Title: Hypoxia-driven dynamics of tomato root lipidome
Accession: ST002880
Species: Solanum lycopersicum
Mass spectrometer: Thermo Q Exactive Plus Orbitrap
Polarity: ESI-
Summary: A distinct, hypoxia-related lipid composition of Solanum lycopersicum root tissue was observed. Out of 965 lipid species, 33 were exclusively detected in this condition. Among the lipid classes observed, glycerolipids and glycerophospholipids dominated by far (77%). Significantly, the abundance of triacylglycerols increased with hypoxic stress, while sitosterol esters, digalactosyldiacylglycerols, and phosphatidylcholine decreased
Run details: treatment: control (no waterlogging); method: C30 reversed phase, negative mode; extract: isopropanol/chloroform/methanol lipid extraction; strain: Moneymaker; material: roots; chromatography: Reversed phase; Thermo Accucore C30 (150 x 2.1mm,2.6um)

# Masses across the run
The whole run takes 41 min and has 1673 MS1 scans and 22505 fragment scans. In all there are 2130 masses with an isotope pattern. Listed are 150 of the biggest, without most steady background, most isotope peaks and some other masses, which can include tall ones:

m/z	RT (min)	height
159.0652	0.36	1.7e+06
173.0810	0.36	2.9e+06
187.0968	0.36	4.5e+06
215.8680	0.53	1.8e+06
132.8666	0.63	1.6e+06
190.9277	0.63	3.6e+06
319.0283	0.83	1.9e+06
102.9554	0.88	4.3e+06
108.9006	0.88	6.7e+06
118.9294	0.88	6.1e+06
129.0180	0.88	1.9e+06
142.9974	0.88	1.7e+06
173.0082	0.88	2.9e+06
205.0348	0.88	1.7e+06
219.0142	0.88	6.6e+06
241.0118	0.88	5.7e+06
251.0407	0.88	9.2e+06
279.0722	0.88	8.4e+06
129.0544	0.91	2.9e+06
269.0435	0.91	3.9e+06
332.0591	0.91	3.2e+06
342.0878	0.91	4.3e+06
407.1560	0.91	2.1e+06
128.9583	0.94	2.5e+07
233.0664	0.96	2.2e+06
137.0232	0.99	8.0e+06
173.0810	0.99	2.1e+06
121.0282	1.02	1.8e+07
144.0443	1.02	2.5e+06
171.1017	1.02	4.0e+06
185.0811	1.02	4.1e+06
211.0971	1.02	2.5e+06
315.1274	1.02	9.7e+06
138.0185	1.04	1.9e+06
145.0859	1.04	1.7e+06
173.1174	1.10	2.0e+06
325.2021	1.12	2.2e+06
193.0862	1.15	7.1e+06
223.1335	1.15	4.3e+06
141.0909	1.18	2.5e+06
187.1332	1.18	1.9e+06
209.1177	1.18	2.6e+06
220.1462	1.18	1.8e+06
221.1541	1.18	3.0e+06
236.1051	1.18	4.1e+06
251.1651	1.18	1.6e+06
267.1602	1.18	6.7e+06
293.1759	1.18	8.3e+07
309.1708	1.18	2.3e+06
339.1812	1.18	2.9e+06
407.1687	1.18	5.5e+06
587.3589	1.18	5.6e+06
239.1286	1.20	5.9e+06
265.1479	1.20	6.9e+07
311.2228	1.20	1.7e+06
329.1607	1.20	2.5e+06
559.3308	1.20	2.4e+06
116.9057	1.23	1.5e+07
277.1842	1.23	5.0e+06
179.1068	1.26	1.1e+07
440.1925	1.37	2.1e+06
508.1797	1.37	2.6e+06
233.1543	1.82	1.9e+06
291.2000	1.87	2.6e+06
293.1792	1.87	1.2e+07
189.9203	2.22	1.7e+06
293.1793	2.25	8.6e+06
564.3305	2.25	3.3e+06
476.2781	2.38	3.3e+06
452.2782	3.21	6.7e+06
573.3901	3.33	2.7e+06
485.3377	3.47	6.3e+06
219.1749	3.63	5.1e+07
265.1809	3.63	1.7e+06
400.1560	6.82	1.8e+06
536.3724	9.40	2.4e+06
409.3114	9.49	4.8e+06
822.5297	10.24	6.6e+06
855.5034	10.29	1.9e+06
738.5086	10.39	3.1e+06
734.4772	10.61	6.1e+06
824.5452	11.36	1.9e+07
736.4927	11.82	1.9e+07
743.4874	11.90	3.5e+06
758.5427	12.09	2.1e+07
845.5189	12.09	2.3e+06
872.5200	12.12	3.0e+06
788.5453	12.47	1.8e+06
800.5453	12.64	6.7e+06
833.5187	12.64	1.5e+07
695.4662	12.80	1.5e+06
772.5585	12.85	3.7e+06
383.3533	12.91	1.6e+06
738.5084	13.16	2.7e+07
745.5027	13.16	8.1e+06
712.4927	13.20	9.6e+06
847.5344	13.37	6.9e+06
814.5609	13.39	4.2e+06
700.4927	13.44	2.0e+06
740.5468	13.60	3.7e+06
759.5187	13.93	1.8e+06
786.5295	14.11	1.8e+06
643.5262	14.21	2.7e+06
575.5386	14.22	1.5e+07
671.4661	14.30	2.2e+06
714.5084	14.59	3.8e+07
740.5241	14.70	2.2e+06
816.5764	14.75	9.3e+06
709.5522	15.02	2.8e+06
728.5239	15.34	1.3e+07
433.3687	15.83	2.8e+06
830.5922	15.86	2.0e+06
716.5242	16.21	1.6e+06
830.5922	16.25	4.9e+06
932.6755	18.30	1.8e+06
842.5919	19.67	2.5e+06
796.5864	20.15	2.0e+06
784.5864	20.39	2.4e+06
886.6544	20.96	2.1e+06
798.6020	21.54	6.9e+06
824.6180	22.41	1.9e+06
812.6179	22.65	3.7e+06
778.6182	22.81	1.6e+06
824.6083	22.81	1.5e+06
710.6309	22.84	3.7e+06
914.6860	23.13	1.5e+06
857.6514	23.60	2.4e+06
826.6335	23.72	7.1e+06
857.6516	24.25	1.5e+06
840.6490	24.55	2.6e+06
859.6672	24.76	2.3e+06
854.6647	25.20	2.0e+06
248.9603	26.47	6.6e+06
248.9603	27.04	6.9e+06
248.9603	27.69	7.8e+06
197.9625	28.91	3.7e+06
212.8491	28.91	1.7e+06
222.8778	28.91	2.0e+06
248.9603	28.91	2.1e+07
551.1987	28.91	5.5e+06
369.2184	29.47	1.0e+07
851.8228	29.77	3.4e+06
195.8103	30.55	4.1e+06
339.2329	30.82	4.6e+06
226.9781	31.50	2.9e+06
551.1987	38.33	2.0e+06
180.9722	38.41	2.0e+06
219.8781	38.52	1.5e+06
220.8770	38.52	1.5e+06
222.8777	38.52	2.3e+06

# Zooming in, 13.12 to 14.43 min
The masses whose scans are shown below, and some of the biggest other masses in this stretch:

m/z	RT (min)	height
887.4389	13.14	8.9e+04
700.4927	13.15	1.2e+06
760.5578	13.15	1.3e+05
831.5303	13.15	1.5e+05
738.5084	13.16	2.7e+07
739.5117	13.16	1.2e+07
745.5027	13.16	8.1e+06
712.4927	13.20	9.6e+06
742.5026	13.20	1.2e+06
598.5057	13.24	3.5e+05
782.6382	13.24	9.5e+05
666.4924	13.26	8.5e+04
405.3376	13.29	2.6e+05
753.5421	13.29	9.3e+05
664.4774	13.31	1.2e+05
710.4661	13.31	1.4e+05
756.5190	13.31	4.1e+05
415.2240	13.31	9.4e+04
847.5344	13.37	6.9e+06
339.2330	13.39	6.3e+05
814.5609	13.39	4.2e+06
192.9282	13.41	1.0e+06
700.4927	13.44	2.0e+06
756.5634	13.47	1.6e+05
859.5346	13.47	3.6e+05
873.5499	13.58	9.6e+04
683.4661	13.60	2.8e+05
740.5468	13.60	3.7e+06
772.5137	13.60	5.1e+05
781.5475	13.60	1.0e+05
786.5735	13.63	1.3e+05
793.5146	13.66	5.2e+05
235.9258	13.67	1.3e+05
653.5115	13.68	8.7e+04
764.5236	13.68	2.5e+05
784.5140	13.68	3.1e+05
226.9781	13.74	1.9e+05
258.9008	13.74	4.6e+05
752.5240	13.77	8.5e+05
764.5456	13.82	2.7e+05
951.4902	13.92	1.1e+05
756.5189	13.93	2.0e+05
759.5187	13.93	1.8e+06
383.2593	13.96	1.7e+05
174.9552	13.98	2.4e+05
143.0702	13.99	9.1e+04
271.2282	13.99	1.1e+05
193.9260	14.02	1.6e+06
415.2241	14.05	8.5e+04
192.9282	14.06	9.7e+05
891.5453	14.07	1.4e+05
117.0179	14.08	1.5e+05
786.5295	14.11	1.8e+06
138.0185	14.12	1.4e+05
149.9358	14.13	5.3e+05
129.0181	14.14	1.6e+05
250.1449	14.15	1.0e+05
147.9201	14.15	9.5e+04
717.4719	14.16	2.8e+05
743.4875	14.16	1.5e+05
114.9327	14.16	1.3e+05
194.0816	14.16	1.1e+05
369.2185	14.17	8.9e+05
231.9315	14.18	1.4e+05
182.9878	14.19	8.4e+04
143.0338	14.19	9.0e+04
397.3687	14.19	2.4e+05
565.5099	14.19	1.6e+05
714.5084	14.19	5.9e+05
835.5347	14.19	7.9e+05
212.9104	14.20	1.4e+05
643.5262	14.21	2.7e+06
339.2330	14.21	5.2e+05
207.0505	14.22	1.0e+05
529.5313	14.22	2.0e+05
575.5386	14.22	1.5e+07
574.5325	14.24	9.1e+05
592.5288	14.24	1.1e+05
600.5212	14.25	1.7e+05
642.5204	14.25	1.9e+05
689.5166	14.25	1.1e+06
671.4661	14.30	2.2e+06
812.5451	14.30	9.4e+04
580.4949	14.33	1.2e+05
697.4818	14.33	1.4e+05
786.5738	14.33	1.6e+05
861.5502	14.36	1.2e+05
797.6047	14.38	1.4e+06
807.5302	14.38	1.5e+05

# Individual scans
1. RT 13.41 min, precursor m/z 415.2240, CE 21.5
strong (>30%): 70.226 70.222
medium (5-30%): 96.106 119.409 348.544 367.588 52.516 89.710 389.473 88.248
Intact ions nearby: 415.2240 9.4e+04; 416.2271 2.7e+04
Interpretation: Tentative composition C23H31N2O5-. A better scan would help confirm this. Much of the strong signal is not assigned to this ion.

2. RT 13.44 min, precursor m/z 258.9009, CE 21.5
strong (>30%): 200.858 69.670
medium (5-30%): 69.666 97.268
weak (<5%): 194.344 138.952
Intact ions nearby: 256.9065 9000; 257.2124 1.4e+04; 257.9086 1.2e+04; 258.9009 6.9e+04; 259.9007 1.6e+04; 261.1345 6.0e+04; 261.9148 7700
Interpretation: Reads as inorganic or metal-containing ion. A better scan would help confirm this. Estimated probability 0.78.

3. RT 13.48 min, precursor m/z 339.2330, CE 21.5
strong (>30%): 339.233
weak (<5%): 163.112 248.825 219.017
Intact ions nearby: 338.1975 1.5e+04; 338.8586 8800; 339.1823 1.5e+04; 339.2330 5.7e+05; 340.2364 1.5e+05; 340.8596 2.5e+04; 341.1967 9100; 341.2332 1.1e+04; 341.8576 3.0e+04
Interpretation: Tentative composition C23H31O2-.

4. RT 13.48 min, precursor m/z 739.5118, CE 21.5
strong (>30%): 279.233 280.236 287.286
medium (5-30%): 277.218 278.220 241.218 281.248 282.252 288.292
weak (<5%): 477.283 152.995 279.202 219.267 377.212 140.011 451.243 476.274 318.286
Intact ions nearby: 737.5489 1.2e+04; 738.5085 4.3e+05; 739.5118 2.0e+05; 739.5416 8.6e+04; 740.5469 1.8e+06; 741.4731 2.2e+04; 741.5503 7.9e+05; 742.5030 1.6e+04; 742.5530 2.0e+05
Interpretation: Lipid PE 36:4 (C41H74NO8P, [M-H]-); chains and positions are not fixed. The selected precursor is its M+1 isotope peak. Estimated probability 0.92.

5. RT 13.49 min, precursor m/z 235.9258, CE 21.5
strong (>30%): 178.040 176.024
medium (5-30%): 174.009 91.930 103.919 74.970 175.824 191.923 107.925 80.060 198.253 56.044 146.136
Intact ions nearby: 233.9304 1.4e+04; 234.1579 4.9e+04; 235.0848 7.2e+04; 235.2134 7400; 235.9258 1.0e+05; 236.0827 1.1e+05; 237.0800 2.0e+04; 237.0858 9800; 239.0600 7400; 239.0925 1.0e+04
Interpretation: Reads as inorganic or metal-containing ion. A better scan would help confirm this. Estimated probability 0.78. The spectrum may be mixed.

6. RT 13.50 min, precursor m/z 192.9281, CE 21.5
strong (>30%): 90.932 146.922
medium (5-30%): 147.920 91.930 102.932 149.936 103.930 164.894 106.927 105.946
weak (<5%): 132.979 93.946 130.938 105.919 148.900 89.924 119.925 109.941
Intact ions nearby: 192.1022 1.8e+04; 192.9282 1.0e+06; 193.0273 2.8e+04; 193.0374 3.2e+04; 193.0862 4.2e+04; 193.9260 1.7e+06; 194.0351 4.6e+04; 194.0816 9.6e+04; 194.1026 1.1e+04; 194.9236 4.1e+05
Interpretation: Reads as inorganic or metal-containing ion. Estimated probability 0.80.

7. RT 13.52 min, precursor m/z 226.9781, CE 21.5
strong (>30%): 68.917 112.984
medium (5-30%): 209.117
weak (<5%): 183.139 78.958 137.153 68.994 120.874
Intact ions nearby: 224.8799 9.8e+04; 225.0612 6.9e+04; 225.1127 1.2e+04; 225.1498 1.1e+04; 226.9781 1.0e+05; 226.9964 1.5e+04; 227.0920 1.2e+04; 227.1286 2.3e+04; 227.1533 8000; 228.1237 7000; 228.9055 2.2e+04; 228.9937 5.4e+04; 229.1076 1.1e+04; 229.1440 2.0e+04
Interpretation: Reads as inorganic or metal-containing ion. Estimated probability 0.80.

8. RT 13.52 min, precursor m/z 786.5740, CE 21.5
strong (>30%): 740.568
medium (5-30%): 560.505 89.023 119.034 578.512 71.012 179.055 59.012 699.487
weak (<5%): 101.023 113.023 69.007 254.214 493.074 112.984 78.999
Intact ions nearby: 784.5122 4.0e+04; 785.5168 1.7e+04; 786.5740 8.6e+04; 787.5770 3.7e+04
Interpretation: The ion is C43H80NO11-. Estimated probability 0.93. Likely class: Sphingolipids. A better scan would help confirm this.
Peaks:
560.505 C36H66NO3-
740.568 C42H78NO9- (CH2O2 lost)

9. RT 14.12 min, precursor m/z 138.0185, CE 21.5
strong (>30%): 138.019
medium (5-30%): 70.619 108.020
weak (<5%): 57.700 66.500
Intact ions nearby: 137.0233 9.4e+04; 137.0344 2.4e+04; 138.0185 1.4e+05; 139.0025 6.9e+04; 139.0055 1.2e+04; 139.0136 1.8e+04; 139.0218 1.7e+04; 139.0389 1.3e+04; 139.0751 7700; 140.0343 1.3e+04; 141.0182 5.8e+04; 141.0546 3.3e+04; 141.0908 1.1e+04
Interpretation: Reads as inorganic or metal-containing ion. A better scan would help confirm this. Estimated probability 0.78.

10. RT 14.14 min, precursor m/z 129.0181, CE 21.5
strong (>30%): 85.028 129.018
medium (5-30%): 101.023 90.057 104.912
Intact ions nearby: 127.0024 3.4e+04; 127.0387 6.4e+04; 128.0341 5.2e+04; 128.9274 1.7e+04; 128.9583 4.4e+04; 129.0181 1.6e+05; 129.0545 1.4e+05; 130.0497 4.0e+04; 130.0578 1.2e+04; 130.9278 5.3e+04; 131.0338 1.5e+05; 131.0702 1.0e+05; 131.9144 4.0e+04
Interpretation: Reads as inorganic or metal-containing ion. A better scan would help confirm this. Estimated probability 0.78. The spectrum may be mixed.

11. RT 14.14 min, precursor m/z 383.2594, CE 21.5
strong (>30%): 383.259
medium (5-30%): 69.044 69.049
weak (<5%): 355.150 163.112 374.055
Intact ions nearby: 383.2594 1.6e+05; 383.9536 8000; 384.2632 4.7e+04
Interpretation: The ion is C25H35O3-. A better scan would help confirm this.

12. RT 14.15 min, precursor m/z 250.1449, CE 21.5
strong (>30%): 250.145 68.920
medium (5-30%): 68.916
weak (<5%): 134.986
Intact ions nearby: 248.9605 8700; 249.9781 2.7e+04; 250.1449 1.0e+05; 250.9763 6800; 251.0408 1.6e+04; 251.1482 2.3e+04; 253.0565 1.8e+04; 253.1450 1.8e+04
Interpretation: Reads as inorganic or metal-containing ion. A better scan would help confirm this. Estimated probability 0.78.

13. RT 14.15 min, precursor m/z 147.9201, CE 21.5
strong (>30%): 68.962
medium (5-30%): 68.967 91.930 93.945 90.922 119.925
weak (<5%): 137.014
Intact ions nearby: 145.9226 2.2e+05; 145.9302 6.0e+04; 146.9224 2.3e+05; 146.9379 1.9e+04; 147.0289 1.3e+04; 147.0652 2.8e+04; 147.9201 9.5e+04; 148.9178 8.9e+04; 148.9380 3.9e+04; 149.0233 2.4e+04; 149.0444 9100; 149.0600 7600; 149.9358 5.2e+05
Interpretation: Reads as inorganic or metal-containing ion. Estimated probability 0.80.

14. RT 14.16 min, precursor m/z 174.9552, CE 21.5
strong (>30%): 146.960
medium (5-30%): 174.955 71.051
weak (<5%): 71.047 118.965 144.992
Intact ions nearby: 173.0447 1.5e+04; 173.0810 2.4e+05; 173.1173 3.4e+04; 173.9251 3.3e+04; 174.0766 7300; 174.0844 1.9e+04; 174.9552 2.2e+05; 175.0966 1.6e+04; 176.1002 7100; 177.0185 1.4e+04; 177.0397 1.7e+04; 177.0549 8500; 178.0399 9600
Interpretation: Reads as inorganic or metal-containing ion. A better scan would help confirm this. Estimated probability 0.78.

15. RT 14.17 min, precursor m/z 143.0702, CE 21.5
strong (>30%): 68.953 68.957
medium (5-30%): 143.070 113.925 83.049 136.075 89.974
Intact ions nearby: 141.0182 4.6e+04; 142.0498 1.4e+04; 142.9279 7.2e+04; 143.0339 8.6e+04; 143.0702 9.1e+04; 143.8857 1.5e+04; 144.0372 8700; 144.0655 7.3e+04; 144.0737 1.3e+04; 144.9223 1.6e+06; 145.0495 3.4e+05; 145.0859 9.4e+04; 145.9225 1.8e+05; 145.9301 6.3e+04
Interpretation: Reads as inorganic or metal-containing ion. A better scan would help confirm this. Estimated probability 0.78. The spectrum may be mixed.

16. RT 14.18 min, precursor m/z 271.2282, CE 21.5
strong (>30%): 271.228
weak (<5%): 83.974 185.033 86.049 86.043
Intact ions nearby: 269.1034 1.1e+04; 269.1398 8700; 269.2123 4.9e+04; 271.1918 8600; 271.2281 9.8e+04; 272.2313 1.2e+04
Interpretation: Tentative composition C16H31O3-.

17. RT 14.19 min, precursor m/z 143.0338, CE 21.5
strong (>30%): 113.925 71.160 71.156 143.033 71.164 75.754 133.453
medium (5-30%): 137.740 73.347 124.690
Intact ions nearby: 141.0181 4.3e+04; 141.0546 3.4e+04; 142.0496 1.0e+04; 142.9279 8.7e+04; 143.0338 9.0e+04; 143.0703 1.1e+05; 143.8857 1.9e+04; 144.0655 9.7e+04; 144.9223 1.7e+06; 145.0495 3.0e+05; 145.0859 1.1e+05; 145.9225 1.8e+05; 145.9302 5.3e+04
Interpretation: Reads as inorganic or metal-containing ion. A better scan would help confirm this. Estimated probability 0.78. The spectrum may be mixed.

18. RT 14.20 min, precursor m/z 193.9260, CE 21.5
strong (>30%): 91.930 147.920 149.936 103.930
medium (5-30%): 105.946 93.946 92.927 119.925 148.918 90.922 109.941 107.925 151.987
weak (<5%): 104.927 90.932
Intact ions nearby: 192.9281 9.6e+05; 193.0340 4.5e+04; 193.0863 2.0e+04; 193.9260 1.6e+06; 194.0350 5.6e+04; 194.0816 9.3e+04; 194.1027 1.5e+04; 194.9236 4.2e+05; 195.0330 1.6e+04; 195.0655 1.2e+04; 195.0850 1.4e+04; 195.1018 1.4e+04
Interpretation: Reads as inorganic or metal-containing ion. Estimated probability 0.80.

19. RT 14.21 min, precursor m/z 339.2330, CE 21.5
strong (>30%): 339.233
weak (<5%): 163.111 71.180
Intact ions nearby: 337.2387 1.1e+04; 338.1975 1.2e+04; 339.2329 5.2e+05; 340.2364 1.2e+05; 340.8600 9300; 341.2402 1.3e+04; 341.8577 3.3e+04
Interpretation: The ion is C23H31O2-. A better scan would help confirm this.

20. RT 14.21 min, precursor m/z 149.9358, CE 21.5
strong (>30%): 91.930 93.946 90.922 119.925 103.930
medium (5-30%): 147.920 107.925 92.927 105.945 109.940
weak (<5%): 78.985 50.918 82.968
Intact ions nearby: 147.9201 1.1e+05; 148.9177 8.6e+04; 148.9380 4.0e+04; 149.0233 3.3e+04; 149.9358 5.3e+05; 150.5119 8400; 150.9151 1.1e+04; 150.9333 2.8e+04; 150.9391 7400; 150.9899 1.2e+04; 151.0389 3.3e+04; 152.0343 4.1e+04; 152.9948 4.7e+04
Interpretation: Reads as inorganic or metal-containing ion. Estimated probability 0.80.

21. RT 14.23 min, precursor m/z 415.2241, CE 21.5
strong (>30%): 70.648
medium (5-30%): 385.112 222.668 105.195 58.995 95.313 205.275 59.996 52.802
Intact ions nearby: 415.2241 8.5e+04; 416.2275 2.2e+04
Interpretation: Tentative composition C23H31N2O5-. Much of the strong signal is not assigned to this ion.

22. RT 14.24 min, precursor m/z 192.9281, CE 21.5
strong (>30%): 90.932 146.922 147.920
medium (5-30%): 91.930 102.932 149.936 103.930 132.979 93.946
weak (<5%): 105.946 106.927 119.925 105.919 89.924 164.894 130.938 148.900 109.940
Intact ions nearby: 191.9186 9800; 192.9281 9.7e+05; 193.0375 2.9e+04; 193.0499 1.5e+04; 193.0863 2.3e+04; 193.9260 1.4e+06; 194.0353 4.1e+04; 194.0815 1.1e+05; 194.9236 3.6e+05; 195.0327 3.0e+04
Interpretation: Reads as inorganic or metal-containing ion. Estimated probability 0.80.

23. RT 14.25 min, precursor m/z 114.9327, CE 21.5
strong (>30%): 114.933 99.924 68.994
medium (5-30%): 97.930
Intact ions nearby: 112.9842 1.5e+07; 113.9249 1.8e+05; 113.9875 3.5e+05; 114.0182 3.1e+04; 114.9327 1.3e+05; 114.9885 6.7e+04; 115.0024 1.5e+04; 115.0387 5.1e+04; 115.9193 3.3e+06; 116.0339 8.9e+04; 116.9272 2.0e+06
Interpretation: Reads as inorganic or metal-containing ion. A better scan would help confirm this. Estimated probability 0.78. The spectrum may be mixed.

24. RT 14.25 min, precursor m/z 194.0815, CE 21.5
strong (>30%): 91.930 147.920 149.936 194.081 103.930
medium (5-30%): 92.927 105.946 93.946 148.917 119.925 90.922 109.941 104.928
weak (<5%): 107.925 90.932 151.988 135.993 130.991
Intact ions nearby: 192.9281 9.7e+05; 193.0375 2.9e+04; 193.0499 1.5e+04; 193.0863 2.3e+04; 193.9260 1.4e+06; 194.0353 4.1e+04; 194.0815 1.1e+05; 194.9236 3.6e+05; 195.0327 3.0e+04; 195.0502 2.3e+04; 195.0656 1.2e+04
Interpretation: Reads as inorganic or metal-containing ion. Estimated probability 0.80. The spectrum may be mixed.

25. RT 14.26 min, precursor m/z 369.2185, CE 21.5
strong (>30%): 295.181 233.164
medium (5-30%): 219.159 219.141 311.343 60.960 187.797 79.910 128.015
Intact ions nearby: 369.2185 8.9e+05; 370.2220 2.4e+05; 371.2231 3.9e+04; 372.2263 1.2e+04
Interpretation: Tentative composition C22H29N2O3-. A better scan would help confirm this.

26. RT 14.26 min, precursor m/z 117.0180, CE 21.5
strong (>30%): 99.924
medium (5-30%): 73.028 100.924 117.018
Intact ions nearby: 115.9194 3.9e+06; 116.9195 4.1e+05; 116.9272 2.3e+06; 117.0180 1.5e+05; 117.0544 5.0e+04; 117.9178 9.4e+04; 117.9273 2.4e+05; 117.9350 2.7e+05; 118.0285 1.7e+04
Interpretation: Reads as inorganic or metal-containing ion. Estimated probability 0.80. The spectrum may be mixed.

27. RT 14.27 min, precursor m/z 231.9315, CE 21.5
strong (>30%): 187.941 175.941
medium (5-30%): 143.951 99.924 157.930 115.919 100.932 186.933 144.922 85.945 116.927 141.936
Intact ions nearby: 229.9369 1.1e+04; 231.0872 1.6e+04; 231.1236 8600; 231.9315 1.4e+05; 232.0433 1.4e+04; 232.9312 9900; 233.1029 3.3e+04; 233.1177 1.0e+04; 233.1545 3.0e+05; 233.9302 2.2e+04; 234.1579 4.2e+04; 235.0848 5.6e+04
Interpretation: Reads as inorganic or metal-containing ion. Estimated probability 0.80.

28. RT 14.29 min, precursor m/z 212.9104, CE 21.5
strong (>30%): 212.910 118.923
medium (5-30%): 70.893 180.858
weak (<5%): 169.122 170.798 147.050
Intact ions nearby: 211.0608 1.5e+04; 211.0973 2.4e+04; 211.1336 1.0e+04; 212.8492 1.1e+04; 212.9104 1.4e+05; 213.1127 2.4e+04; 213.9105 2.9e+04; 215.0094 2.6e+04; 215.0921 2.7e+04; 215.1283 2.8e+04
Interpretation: Reads as inorganic or metal-containing ion. A better scan would help confirm this. Estimated probability 0.78.

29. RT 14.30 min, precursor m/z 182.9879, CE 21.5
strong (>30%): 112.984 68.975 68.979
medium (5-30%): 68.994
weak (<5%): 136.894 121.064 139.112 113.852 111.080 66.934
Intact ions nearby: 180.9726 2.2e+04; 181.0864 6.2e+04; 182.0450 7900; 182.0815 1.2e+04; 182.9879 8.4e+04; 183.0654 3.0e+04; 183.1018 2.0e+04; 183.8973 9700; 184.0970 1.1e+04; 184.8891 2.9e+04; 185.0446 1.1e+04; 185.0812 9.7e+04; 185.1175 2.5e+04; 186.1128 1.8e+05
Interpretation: Reads as inorganic or metal-containing ion. Estimated probability 0.80.

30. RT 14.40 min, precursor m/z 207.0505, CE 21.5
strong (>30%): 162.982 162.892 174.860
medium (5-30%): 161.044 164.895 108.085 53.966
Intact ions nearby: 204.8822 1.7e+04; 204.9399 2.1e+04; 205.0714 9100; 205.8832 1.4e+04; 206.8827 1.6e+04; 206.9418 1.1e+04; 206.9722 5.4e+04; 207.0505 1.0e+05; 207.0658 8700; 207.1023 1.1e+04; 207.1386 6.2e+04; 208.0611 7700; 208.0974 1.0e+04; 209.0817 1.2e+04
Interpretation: Reads as inorganic or metal-containing ion. Estimated probability 0.80. The spectrum may be mixed.

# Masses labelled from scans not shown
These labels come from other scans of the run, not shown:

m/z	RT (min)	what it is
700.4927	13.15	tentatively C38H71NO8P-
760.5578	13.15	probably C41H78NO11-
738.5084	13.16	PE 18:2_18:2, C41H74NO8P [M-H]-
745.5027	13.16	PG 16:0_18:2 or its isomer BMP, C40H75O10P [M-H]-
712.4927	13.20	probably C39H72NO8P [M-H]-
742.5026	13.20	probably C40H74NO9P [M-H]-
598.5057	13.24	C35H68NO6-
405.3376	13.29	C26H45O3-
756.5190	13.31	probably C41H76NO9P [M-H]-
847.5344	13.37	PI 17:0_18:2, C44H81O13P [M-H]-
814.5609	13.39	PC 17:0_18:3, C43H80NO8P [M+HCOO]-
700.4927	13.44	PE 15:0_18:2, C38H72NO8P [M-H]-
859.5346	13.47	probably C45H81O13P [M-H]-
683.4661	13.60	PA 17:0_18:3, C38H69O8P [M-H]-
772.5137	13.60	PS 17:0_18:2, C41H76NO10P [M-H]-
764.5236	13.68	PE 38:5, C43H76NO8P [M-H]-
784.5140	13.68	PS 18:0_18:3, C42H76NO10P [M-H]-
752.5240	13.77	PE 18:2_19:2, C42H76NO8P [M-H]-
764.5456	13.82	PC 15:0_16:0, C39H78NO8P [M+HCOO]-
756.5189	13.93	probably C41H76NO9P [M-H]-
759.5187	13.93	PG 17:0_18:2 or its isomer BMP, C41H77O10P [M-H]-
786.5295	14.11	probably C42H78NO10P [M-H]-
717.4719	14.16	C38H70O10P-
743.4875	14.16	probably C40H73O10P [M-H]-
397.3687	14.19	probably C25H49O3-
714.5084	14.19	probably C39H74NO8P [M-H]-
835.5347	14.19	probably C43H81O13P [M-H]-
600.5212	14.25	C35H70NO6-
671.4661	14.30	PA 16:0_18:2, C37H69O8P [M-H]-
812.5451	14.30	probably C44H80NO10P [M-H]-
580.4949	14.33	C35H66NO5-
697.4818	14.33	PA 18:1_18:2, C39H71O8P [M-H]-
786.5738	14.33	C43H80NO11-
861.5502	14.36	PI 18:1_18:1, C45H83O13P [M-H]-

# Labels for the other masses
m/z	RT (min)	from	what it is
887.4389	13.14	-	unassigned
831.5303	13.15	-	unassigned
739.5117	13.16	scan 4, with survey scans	probably an isotope peak of 738.5084
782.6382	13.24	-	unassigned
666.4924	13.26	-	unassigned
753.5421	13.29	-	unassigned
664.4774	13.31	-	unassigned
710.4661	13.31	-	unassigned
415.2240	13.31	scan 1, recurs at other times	tentatively C23H31N2O5- (the spectrum may be mixed) (perhaps background, or a peak's tail)
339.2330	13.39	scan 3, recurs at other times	tentatively C23H31O2- (perhaps background, or a peak's tail)
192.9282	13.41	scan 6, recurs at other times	probably an inorganic or metal-containing ion (perhaps background, or a peak's tail)
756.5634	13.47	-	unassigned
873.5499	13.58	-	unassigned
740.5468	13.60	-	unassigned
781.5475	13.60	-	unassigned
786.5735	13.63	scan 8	probably C43H80NO11-
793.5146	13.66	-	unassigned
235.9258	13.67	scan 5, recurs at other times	probably an inorganic or metal-containing ion (perhaps background, or a peak's tail)
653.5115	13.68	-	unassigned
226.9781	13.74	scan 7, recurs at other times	probably an inorganic or metal-containing ion (perhaps background, or a peak's tail)
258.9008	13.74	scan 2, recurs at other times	probably an inorganic or metal-containing ion (perhaps background, or a peak's tail)
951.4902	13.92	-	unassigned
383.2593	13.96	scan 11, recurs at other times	probably C25H35O3- (perhaps background, or a peak's tail)
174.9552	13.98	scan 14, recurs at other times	probably an inorganic or metal-containing ion (perhaps background, or a peak's tail)
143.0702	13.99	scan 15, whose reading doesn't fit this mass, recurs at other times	unassigned (perhaps background, or a peak's tail)
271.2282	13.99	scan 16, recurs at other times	tentatively C16H31O3- (perhaps background, or a peak's tail)
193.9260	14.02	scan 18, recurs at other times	probably an inorganic or metal-containing ion (perhaps background, or a peak's tail)
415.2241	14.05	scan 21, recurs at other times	tentatively C23H31N2O5- (the spectrum may be mixed) (perhaps background, or a peak's tail)
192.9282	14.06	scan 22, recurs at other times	probably an inorganic or metal-containing ion (perhaps background, or a peak's tail)
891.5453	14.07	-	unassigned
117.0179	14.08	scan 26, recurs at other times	probably an inorganic or metal-containing ion (perhaps background, or a peak's tail)
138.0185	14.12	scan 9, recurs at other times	probably an inorganic or metal-containing ion (perhaps background, or a peak's tail)
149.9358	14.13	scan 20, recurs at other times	probably an inorganic or metal-containing ion (perhaps background, or a peak's tail)
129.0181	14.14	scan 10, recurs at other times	probably an inorganic or metal-containing ion (perhaps background, or a peak's tail)
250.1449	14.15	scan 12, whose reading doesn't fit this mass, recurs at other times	unassigned (perhaps background, or a peak's tail)
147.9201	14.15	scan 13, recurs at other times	probably an inorganic or metal-containing ion (perhaps background, or a peak's tail)
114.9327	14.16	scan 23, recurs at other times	probably an inorganic or metal-containing ion (perhaps background, or a peak's tail)
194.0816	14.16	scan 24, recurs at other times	probably an inorganic or metal-containing ion (perhaps background, or a peak's tail)
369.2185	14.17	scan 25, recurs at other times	tentatively C22H29N2O3- (perhaps background, or a peak's tail)
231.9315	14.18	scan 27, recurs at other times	probably an inorganic or metal-containing ion (perhaps background, or a peak's tail)
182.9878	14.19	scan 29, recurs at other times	probably an inorganic or metal-containing ion (perhaps background, or a peak's tail)
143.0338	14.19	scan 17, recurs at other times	probably an inorganic or metal-containing ion (perhaps background, or a peak's tail)
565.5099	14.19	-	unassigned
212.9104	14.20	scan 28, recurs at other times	probably an inorganic or metal-containing ion (perhaps background, or a peak's tail)
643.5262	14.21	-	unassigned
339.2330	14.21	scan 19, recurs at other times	probably C23H31O2- (perhaps background, or a peak's tail)
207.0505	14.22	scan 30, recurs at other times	probably an inorganic or metal-containing ion (perhaps background, or a peak's tail)
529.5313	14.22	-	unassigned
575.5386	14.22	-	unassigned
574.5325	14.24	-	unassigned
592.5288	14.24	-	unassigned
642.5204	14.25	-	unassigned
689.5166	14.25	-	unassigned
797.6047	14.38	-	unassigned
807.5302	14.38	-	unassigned